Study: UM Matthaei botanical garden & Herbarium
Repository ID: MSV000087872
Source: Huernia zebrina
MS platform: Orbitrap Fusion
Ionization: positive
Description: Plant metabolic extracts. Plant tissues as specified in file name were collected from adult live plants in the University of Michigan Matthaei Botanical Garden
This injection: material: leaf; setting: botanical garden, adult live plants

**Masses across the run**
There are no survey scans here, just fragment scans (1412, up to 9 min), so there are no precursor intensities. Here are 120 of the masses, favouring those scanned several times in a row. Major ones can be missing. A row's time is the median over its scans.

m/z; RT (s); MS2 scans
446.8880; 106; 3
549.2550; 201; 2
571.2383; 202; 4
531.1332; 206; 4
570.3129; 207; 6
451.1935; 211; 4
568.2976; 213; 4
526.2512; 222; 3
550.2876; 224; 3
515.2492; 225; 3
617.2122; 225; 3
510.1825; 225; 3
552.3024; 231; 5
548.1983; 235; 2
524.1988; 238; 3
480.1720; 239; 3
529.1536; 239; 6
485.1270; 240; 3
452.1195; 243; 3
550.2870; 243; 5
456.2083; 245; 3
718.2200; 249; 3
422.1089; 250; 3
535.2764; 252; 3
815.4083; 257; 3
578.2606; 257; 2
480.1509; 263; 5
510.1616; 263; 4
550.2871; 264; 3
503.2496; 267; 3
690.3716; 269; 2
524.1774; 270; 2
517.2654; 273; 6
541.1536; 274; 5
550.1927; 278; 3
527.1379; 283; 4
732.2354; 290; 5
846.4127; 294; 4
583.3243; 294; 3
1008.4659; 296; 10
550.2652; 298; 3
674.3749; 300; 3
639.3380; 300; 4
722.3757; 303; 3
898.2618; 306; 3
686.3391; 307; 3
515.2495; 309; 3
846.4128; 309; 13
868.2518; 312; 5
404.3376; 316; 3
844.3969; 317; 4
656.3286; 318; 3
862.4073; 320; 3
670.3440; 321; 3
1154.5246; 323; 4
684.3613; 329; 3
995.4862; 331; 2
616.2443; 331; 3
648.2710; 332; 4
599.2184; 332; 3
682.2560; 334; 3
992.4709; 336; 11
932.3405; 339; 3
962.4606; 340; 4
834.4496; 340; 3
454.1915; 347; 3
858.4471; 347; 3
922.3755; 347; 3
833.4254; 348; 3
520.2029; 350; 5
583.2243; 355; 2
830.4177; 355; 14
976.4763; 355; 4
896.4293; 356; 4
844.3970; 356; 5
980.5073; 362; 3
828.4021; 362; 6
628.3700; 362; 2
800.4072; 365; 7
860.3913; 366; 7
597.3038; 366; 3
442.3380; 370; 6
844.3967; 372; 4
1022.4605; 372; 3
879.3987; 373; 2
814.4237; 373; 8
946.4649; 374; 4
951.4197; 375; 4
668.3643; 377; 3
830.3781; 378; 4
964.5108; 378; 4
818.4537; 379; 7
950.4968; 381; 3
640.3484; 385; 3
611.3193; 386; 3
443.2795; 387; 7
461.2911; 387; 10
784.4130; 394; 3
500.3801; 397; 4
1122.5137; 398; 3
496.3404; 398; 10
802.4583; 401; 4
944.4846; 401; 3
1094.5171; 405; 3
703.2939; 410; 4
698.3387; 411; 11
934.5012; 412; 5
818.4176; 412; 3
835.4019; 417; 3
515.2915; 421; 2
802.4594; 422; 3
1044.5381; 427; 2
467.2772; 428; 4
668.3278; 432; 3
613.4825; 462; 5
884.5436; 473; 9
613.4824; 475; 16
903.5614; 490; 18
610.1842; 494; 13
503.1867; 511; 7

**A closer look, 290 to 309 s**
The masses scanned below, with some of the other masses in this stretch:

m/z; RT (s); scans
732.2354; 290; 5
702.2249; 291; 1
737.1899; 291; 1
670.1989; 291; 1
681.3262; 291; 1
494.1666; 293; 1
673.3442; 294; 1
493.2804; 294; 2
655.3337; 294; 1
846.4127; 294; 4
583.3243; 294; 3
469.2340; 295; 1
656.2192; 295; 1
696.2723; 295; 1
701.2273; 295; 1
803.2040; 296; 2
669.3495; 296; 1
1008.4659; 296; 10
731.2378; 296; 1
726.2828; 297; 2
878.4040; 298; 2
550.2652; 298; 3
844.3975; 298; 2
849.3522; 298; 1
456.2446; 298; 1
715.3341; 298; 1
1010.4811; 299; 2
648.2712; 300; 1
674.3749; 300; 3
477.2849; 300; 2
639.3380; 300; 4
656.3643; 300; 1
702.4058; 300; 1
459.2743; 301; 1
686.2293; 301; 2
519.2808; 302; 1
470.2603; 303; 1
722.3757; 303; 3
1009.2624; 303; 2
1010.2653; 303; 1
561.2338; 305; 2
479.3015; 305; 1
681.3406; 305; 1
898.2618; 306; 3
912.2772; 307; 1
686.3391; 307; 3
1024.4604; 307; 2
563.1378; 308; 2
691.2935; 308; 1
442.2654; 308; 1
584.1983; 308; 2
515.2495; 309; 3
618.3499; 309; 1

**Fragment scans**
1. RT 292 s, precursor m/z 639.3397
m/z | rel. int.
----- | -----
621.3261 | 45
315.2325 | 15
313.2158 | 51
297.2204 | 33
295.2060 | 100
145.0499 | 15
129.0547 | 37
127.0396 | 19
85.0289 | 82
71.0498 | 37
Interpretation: Ion formula probably C33H51O12+. A better scan would help confirm this. Estimated probability 0.76.

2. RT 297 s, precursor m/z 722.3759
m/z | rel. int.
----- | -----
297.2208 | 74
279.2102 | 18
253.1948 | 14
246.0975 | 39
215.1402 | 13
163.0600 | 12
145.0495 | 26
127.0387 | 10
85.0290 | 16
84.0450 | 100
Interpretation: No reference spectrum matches. No confident formula. Small ions: 85.0290 C4H5O2+, 84.0450 C4H6NO+. Possible markers: 84.0450 (glutamate or glutamine fragment).

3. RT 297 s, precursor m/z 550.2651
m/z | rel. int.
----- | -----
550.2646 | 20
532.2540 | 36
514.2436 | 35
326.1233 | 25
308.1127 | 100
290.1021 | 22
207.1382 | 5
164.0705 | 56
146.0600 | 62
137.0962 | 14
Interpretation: Assigned product ions: 532.2540 C28H38NO9+, 514.2436 C28H36NO8+, 326.1233 C15H20NO7+, 308.1127 C15H18NO6+, 164.0705 C9H10NO2+, 146.0600 C9H8NO+. Ion formula probably C28H40NO10+. Estimated probability 0.83.

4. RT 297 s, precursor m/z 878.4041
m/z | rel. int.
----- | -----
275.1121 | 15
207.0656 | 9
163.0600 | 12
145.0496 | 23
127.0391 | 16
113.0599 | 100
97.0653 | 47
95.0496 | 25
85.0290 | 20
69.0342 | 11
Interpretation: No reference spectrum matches. No confident formula. Small ions: 113.0599 C6H9O2+, 97.0653 C6H9O+, 95.0496 C6H7O+, 85.0290 C4H5O2+, 69.0342 C4H5O+.

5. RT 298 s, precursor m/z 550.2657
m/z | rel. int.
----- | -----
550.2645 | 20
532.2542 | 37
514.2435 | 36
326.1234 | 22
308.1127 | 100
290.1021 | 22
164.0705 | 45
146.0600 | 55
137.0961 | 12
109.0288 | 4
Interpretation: Assigned ions: 532.2542 C28H38NO9+, 514.2435 C28H36NO8+, 308.1127 C15H18NO6+, 290.1021 C15H16NO5+, 164.0705 C9H10NO2+, 146.0600 C9H8NO+. Ion formula probably C28H40NO10+. Estimated probability 0.83.

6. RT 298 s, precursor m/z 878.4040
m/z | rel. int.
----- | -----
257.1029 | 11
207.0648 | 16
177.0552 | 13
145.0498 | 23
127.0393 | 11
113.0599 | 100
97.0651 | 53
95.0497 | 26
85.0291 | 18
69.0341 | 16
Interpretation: Ion formula probably C40H64NO20+. Another ion of the same compound would help confirm this. Estimated probability 0.67.

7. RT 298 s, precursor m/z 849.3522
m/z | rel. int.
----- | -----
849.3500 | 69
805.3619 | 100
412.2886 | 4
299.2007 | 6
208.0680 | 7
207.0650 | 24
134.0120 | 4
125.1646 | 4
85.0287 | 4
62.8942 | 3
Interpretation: Fragment formulas: 805.3619 C39H58NaO16+, 299.2007 C20H27O2+, 207.0650 C11H11O4+, 85.0287 C4H5O2+. Ion formula probably C40H58NaO18+. Estimated probability 0.52.

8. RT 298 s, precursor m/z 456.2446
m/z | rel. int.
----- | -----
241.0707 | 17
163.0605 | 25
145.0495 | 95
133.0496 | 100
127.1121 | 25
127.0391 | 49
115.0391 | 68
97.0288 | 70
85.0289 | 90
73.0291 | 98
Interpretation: Assigned product ions: 133.0496 C5H9O4+, 85.0289 C4H5O2+, 73.0291 C3H5O2+. Likely formula C19H34O11 ([M+NH4]+, ion C19H38NO11+). Estimated probability 0.99. Likely class: Fatty Acyls.
Chance of each structure for C19H34O11 [M+NH4]+: CCCCCCCC(=O)OC1OC(COC2OCC(O)C(O)C2O)C(O)C(O)C1O (in silico): 0.21; other: 0.79

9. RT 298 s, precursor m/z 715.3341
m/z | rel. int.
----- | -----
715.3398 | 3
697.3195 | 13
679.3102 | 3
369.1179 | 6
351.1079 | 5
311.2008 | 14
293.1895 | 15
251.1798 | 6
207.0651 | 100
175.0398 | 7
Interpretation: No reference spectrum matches. Tentative formulas, best first: C38H51O13+ 0.42.

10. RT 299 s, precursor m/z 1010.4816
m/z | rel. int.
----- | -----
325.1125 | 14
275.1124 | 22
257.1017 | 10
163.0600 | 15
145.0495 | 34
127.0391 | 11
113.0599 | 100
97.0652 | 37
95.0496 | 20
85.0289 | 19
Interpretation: Fragments: 113.0599 C6H9O2+, 97.0652 C6H9O+. Likely formula C46H72O23 ([M+NH4]+, ion C46H76NO23+). Estimated probability 0.95. Likely class: Steroids and steroid derivatives.

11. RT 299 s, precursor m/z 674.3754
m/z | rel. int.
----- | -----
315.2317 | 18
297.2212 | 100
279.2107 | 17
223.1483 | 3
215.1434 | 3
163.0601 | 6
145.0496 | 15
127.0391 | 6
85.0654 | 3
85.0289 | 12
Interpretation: Fragment formulas: 315.2317 C21H31O2+, 297.2212 C21H29O+, 279.2107 C21H27+. Tentatively Carumbelloside I, CC(=O)C1CCC2(O)C3CC=C4CC(OC5OC(COC6OC(CO)C(O)C(O)C6O)C(O)C(O)C5O)CCC4(C)C3CCC12C or a related isomer (C33H52O13, [M+NH4]+). Estimated probability 0.52. Likely class: Steroids and steroid derivatives.
Chance of each structure for C33H52O13 [M+NH4]+: Carumbelloside I, CC(=O)C1CCC2(O)C3CC=C4CC(OC5OC(COC6OC(CO)C(O)C(O)C6O)C(O)C(O)C5O)CCC4(C)C3CCC12C: 0.19; CC(=O)C1CCC2(O)C3CC=C4CC(OC5OC(CO)C(OC6OC(CO)C(O)C(O)C6O)C(O)C5O)CCC4(C)C3CCC12C: 0.16; other: 0.65

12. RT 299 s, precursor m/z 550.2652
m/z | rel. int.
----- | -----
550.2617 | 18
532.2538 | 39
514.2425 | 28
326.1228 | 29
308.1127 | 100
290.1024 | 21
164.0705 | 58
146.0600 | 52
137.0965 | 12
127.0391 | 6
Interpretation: Fragments: 532.2538 C28H38NO9+, 308.1127 C15H18NO6+, 164.0705 C9H10NO2+, 146.0600 C9H8NO+. Ion formula probably C28H40NO10+. Estimated probability 0.83.

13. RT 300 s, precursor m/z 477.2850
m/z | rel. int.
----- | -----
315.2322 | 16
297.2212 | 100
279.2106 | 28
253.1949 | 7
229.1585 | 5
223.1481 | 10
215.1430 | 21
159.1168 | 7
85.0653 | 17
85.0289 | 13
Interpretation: Assigned product ions: 297.2212 C21H29O+, 279.2106 C21H27+. Composition C27H41O7+; not identified further. Estimated probability 1.00. Likely class: Steroids and steroid derivatives.

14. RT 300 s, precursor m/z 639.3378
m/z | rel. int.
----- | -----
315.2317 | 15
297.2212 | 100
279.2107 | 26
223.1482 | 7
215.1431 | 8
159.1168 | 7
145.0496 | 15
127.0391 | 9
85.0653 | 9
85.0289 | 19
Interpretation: Comes out with scan 11, and together they fit one molecule, C33H52O13, as [M+NH4]+ there and [M+H-H2O]+ here. So this ion is probably C33H51O12+.

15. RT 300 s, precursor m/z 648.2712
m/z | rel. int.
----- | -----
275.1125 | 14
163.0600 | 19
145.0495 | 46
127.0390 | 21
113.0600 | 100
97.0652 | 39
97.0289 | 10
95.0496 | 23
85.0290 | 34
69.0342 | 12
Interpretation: Peaks explained: 275.1125 C12H19O7+, 163.0600 C6H11O5+, 113.0600 C6H9O2+, 97.0652 C6H9O+, 95.0496 C6H7O+, 85.0290 C4H5O2+. Likely formula C25H42O18 ([M+NH4]+, ion C25H46NO18+). Estimated probability 0.99. Likely class: Organooxygen compounds.

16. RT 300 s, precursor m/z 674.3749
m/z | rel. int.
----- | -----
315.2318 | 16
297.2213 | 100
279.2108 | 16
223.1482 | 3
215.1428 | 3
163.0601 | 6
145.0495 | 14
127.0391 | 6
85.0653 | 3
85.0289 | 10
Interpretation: Tentatively Carumbelloside I, CC(=O)C1CCC2(O)C3CC=C4CC(OC5OC(COC6OC(CO)C(O)C(O)C6O)C(O)C(O)C5O)CCC4(C)C3CCC12C or a related isomer (C33H52O13, [M+NH4]+). Estimated probability 0.52. Likely class: Steroids and steroid derivatives.
Chance of each structure for C33H52O13 [M+NH4]+: Carumbelloside I, CC(=O)C1CCC2(O)C3CC=C4CC(OC5OC(COC6OC(CO)C(O)C(O)C6O)C(O)C(O)C5O)CCC4(C)C3CCC12C: 0.19; CC(=O)C1CCC2(O)C3CC=C4CC(OC5OC(CO)C(OC6OC(CO)C(O)C(O)C6O)C(O)C5O)CCC4(C)C3CCC12C: 0.16; other: 0.65

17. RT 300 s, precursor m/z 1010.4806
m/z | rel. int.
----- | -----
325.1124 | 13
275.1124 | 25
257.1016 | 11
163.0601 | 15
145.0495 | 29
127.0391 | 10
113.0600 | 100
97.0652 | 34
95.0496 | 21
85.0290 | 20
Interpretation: Fragment formulas: 113.0600 C6H9O2+, 97.0652 C6H9O+. Likely formula C46H72O23 ([M+NH4]+, ion C46H76NO23+). Estimated probability 0.95. Likely class: Steroids and steroid derivatives.

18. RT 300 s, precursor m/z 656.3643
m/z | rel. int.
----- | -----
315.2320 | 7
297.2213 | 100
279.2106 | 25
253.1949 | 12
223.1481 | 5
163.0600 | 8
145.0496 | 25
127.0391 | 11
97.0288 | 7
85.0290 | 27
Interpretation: Fragments: 297.2213 C21H29O+, 279.2106 C21H27+, 163.0600 C6H11O5+, 97.0288 C5H5O2+, 85.0290 C4H5O2+. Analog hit: a known compound | CC12CCC(OC3OC(CO)C(O)C(OC4OC(CO)C(O)C(O)C4O)C3O)CC1=CCC1C2CCC2(C)C(=C3COC(=O)C3)CCC12O | [M+NH4]+ | delta -58.0055 | -C2H2O2. 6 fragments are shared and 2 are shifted. That gives C33H50O12 ([M+NH4]+). The formula is firmer than the structure.

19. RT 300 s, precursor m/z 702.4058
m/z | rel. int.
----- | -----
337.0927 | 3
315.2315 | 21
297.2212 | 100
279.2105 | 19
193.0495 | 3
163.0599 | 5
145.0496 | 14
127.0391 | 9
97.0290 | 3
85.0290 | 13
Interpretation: Fragment formulas: 315.2315 C21H31O2+, 297.2212 C21H29O+, 279.2105 C21H27+. Ion formula probably C35H60NO13+. Estimated probability 0.62. Likely class: Steroids and steroid derivatives.

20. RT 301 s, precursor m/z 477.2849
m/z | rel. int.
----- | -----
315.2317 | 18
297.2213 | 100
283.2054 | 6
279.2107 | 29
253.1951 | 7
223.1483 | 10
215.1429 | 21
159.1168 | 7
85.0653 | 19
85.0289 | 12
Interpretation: Fragment formulas: 297.2213 C21H29O+, 279.2107 C21H27+. Composition C27H41O7+; not identified further. Estimated probability 1.00. Likely class: Steroids and steroid derivatives.

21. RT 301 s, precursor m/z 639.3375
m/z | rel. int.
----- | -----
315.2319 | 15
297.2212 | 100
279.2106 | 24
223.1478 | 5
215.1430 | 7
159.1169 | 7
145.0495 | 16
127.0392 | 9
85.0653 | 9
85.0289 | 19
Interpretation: Elutes with scan 11, and together they fit one molecule, C33H52O13, as [M+NH4]+ there and [M+H-H2O]+ here. So this ion is probably C33H51O12+.

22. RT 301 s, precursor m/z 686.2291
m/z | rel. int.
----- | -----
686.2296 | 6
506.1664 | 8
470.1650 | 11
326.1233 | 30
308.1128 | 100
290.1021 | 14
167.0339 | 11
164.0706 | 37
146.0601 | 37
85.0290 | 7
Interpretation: Peaks explained: 326.1233 C15H20NO7+, 308.1128 C15H18NO6+, 164.0706 C9H10NO2+, 146.0601 C9H8NO+. Composition C30H40NO17+; not identified further. Estimated probability 0.96.

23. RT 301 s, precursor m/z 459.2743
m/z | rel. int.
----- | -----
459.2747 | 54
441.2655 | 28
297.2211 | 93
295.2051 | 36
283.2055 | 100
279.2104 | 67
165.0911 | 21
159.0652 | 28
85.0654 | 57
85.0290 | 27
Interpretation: Peaks explained: 441.2655 C27H37O5+, 297.2211 C21H29O+, 295.2051 C21H27O+, 283.2055 C20H27O+, 279.2104 C21H27+, 85.0654 C5H9O+. Ion formula probably C27H39O6+. Estimated probability 0.85. Likely class: Steroids and steroid derivatives.

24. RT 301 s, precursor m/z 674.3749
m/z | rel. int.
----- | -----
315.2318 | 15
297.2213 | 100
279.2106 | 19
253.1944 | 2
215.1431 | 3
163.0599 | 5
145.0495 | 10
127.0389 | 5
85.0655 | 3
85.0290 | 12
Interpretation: Assigned product ions: 297.2213 C21H29O+, 279.2106 C21H27+. Tentatively Carumbelloside I, CC(=O)C1CCC2(O)C3CC=C4CC(OC5OC(COC6OC(CO)C(O)C(O)C6O)C(O)C(O)C5O)CCC4(C)C3CCC12C or a related isomer (C33H52O13, [M+NH4]+). Estimated probability 0.52. Likely class: Steroids and steroid derivatives.
Chance of each structure for C33H52O13 [M+NH4]+: Carumbelloside I, CC(=O)C1CCC2(O)C3CC=C4CC(OC5OC(COC6OC(CO)C(O)C(O)C6O)C(O)C(O)C5O)CCC4(C)C3CCC12C: 0.19; CC(=O)C1CCC2(O)C3CC=C4CC(OC5OC(CO)C(OC6OC(CO)C(O)C(O)C6O)C(O)C5O)CCC4(C)C3CCC12C: 0.16; other: 0.65

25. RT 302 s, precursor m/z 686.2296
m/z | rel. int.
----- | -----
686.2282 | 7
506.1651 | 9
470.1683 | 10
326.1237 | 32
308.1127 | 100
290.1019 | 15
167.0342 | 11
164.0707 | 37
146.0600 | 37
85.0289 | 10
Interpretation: Assigned ions: 326.1237 C15H20NO7+, 308.1127 C15H18NO6+, 164.0707 C9H10NO2+, 146.0600 C9H8NO+. Composition C30H40NO17+; not identified further. Estimated probability 0.96.

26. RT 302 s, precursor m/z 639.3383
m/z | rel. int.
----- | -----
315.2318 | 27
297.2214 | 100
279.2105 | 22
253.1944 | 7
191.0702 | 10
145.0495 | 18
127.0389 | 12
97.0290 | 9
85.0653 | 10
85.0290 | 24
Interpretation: Elutes with scan 11, and the two masses fit one molecule, C33H52O13, as [M+NH4]+ there and [M+H-H2O]+ here. So this ion is probably C33H51O12+.

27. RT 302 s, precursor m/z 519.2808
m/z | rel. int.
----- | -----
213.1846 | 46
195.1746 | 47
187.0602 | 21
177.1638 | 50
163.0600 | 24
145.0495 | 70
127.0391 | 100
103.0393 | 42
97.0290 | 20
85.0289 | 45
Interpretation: Fragment formulas: 213.1846 C13H25O2+, 195.1746 C13H23O+, 177.1638 C13H21+, 163.0600 C6H11O5+, 103.0393 C4H7O3+, 85.0289 C4H5O2+. Likely formula C25H42O11 ([M+H]+, ion C25H43O11+). Estimated probability 0.76.

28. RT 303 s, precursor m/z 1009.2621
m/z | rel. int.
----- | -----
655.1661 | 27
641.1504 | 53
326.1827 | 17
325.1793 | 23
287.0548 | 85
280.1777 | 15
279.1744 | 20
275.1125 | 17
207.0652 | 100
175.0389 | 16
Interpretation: Assigned product ions: 641.1504 C31H29O15+, 287.0548 C15H11O6+, 207.0652 C11H11O4+. Likely formula C48H48O24 ([M+H]+, ion C48H49O24+). Estimated probability 0.84.

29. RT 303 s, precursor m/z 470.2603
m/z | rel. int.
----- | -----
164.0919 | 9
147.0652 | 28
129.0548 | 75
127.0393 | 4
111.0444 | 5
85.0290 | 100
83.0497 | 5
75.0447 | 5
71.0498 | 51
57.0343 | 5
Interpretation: Fragments: 164.0919 C6H14NO4+, 147.0652 C6H11O4+, 129.0548 C6H9O3+, 85.0290 C4H5O2+, 83.0497 C5H7O+, 71.0498 C4H7O+. Likely formula C20H36O11 ([M+NH4]+, ion C20H40NO11+). Estimated probability 0.99. Likely class: Fatty Acyls.

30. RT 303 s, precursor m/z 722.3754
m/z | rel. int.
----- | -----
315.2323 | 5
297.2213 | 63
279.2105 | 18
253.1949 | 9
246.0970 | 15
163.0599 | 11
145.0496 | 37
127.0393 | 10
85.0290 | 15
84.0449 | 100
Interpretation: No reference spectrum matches. Tentative formulas, best first: C37H56NO13+ 0.46. Small ions: 85.0290 C4H5O2+, 84.0449 C4H6NO+. Possible markers: 84.0449 (glutamate or glutamine fragment).

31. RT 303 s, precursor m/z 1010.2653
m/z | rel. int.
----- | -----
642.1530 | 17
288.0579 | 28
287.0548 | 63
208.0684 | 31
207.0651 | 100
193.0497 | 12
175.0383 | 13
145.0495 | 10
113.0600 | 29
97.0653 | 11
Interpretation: Likely formula C48H48O24 ([M+H]+, ion C48H49O24+). What was isolated is the M+1 isotope of that ion. Estimated probability 0.78.

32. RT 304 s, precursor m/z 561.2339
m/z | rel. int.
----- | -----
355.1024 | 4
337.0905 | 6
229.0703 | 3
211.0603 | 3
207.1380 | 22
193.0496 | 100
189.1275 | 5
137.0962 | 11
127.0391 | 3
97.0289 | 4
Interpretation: Assigned product ions: 337.0905 C16H17O8+, 207.1380 C13H19O2+, 193.0496 C10H9O4+, 137.0962 C9H13O+. Composition C29H37O11+; not identified further. Estimated probability 1.00.

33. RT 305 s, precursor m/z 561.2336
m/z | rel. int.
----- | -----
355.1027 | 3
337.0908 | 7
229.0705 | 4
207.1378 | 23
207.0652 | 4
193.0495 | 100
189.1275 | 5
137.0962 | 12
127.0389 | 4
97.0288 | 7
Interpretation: Assigned product ions: 207.1378 C13H19O2+, 193.0495 C10H9O4+, 137.0962 C9H13O+. Composition C29H37O11+; not identified further. Estimated probability 1.00.

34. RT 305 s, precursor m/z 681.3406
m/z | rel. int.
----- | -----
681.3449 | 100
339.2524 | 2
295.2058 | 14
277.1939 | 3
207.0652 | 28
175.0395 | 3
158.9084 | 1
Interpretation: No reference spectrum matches. Tentative formulas, best first: C42H49O8+ 0.15.

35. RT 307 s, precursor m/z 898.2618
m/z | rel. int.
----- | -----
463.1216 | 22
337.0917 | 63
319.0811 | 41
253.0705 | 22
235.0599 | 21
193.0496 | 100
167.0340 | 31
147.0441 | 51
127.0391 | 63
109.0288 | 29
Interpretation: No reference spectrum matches. No confident formula. Small ions: 109.0288 C6H5O2+.

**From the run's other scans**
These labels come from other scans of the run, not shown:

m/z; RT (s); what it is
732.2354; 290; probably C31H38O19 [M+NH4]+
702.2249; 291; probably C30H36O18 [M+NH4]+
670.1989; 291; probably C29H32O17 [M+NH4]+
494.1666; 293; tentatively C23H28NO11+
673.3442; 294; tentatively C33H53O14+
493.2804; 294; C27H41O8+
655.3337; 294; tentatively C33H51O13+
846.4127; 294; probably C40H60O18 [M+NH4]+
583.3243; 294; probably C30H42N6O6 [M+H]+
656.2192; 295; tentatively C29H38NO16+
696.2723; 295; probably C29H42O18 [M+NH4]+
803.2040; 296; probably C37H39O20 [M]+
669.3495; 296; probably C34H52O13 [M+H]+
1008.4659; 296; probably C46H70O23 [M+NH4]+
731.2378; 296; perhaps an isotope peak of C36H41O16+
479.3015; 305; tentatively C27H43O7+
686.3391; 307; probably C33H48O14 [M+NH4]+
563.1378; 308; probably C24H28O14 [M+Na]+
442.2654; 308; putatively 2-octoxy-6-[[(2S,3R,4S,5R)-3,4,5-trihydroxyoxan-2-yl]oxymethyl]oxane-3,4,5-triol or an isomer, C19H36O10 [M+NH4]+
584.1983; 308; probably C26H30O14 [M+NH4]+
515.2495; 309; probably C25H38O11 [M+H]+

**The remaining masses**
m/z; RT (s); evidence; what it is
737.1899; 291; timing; probably [M+Na]+ of the molecule that gives 732.2354 (C31H38O19)
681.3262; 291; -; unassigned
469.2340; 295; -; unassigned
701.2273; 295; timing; probably [M+Na]+ of the molecule that gives 696.2723 (C29H42O18)
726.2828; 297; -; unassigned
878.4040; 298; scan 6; tentatively C40H64NO20+
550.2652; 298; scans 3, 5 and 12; tentatively C28H40NO10+
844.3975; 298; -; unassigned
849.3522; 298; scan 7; tentatively C40H58NaO18+
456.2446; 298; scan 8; probably C19H34O11 [M+NH4]+
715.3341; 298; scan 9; unassigned
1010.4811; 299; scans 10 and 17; probably C46H72O23 [M+NH4]+
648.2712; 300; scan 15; probably C25H42O18 [M+NH4]+
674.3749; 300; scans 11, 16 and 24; tentatively Carumbelloside I or an isomer, C33H52O13 [M+NH4]+
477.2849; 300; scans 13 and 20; C27H41O7+
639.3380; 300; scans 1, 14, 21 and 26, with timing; probably [M+H-H2O]+ of the molecule that gives 674.3749 (tentatively Carumbelloside I or an isomer)
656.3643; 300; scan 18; probably C33H50O12 [M+NH4]+
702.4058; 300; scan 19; tentatively C35H60NO13+
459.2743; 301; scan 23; tentatively C27H39O6+
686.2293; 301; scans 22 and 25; C30H40NO17+
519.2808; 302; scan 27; probably C25H42O11 [M+H]+
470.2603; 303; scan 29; probably C20H36O11 [M+NH4]+
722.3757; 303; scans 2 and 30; unassigned
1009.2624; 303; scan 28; probably C48H48O24 [M+H]+
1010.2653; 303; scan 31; perhaps an isotope peak of C48H49O24+
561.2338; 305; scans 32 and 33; C29H37O11+
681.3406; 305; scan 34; unassigned
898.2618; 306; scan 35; unassigned
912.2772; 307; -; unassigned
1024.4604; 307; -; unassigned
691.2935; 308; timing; probably [M+Na]+ of the molecule that gives 686.3391 (C33H48O14)
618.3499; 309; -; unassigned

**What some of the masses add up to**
- At 290 s, 2 masses probably come from one molecule, C31H38O19: 732.2354 [M+NH4]+ and 737.1899 [M+Na]+.
- At 295 s, 2 masses probably come from one molecule, C29H42O18: 696.2723 [M+NH4]+ and 701.2273 [M+Na]+.
- At 300 s, 2 masses probably come from one molecule, tentatively Carumbelloside I or an isomer (C33H52O13): 674.3749 [M+NH4]+ and 639.3380 [M+H-H2O]+.
- At 307 s, 2 masses probably come from one molecule, C33H48O14: 686.3391 [M+NH4]+ and 691.2935 [M+Na]+.